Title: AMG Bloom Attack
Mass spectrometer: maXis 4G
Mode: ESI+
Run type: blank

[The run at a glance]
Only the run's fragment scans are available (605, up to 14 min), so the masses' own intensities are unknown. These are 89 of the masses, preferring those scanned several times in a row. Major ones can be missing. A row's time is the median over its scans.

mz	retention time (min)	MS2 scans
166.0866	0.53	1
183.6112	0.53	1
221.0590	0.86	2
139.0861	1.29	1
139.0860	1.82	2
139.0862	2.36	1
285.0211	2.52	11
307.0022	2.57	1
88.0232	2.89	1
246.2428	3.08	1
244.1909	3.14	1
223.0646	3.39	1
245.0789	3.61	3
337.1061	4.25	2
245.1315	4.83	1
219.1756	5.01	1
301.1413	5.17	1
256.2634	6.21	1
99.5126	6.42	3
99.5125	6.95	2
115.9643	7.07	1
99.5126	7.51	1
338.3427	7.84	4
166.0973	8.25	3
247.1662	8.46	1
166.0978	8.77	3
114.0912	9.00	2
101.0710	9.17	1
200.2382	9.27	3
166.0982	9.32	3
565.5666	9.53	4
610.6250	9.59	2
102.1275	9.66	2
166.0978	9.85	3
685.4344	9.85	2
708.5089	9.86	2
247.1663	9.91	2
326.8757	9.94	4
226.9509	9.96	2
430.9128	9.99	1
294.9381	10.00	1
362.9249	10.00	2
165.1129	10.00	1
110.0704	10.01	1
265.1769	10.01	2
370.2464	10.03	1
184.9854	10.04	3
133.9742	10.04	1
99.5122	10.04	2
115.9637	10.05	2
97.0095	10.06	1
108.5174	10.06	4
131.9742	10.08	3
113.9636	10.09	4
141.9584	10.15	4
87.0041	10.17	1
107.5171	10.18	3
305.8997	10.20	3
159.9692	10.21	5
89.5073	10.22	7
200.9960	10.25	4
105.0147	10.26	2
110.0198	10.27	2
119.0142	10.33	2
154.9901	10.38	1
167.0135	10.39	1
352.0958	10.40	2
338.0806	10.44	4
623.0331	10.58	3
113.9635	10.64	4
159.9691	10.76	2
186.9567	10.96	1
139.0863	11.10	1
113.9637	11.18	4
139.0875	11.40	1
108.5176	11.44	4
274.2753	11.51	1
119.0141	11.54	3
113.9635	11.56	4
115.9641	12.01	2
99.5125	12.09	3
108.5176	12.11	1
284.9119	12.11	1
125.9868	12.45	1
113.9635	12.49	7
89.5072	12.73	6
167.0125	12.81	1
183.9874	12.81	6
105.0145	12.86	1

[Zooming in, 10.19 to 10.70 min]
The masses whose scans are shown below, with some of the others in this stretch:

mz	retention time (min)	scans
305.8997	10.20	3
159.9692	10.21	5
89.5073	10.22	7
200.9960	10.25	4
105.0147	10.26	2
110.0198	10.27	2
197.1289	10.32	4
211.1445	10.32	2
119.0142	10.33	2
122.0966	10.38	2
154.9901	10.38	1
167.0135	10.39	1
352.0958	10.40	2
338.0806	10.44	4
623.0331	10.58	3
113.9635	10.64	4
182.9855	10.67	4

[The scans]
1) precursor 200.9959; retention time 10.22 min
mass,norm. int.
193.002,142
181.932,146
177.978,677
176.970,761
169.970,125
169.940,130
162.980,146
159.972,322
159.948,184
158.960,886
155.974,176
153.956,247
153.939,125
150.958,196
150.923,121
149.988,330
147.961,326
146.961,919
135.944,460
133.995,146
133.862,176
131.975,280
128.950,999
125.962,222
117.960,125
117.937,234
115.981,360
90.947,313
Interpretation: Likely inorganic or metal-containing ion.

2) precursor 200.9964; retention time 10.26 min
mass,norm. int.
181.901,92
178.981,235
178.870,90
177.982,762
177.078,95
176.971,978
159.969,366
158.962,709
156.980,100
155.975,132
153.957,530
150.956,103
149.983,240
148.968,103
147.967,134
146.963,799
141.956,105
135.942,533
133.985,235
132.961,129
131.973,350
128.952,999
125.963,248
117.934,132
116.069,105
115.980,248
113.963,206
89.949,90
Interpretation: Likely inorganic or metal-containing ion.

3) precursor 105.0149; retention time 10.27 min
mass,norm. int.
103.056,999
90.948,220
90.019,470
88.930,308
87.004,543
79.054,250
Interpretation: Mass differences fit H2O to 87.004.

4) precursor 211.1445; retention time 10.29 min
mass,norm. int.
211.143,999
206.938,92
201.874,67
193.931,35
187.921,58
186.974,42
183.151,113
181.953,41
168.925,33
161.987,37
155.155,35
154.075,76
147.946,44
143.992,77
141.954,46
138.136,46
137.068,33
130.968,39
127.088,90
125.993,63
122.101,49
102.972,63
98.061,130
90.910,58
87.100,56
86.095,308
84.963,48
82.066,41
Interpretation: Ion C11H19N2O2+, likely [M+H]+ of C11H18N2O2; structure open.

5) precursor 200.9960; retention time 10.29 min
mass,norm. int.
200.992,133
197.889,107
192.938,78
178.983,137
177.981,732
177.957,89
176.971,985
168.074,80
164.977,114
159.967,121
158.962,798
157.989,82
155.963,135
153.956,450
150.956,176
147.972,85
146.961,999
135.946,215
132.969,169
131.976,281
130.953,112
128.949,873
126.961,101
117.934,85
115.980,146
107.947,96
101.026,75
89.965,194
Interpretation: Likely inorganic or metal-containing ion.

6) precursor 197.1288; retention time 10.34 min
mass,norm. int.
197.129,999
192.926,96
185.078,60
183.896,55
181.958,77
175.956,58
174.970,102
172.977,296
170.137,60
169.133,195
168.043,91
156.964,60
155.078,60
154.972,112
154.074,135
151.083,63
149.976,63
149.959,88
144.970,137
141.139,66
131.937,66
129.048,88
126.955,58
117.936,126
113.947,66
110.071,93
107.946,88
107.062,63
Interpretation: Tentative composition C10H17N2O2+. This scan alone may not settle the call.

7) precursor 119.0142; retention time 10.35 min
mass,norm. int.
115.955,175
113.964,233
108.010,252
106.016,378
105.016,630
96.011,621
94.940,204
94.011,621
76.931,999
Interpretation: Likely inorganic or metal-containing ion. This scan alone may not settle the call.

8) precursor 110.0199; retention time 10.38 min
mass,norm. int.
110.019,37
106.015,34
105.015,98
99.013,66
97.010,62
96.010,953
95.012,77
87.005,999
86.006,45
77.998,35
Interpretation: Likely inorganic or metal-containing ion. This scan alone may not settle the call.

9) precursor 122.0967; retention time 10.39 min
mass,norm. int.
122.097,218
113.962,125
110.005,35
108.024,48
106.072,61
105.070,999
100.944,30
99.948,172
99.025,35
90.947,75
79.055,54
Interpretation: The ion is C8H12N+. Likely class: Benzene and substituted derivatives. This scan alone may not settle the call.
Fragment ions:
  79.055 = C6H7+ (loss of C2H5N)
  105.070 = C8H9+ (loss of NH3)
  122.097 = C8H12N+ precursor

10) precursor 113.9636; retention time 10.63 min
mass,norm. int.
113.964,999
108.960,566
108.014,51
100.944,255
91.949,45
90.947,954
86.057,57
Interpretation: Likely inorganic or metal-containing ion.

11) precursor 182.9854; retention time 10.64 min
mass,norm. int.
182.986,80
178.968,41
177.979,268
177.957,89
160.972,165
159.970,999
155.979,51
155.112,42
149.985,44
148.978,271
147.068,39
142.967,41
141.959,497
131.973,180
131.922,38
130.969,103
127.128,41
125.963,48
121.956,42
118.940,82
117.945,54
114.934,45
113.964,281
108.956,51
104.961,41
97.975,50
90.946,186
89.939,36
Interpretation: Likely inorganic or metal-containing ion.

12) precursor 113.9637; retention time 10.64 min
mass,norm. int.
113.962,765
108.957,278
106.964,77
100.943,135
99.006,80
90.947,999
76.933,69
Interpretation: Probably not a sample metabolite as such: iron adduct ion, FeC2H4NO+.

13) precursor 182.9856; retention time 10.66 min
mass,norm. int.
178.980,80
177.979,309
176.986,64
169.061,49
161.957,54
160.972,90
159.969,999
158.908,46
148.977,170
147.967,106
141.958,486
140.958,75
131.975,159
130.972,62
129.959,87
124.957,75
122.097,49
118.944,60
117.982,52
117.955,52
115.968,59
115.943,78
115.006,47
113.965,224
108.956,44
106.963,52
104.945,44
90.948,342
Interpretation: Likely inorganic or metal-containing ion. This scan alone may not settle the call.

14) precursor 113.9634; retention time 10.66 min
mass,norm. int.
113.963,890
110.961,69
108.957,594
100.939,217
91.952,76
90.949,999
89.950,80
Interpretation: Likely inorganic or metal-containing ion.

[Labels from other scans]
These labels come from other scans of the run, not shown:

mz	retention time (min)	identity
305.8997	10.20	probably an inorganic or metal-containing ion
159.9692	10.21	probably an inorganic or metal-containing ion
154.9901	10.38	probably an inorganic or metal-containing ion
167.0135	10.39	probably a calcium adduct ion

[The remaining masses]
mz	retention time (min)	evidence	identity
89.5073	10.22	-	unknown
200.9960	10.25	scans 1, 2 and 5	probably an inorganic or metal-containing ion
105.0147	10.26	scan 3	unknown
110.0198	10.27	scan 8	probably an inorganic or metal-containing ion
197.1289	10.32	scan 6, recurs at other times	tentatively C10H17N2O2+ (perhaps background, or a peak's tail)
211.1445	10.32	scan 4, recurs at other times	probably C11H18N2O2 [M+H]+ (perhaps background, or a peak's tail)
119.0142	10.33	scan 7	probably an inorganic or metal-containing ion
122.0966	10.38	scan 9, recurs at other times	probably C8H12N+ (perhaps background, or a peak's tail)
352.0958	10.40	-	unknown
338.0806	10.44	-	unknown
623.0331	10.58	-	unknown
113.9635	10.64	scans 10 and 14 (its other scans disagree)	probably an inorganic or metal-containing ion
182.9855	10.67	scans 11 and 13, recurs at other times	probably an inorganic or metal-containing ion (perhaps background, or a peak's tail)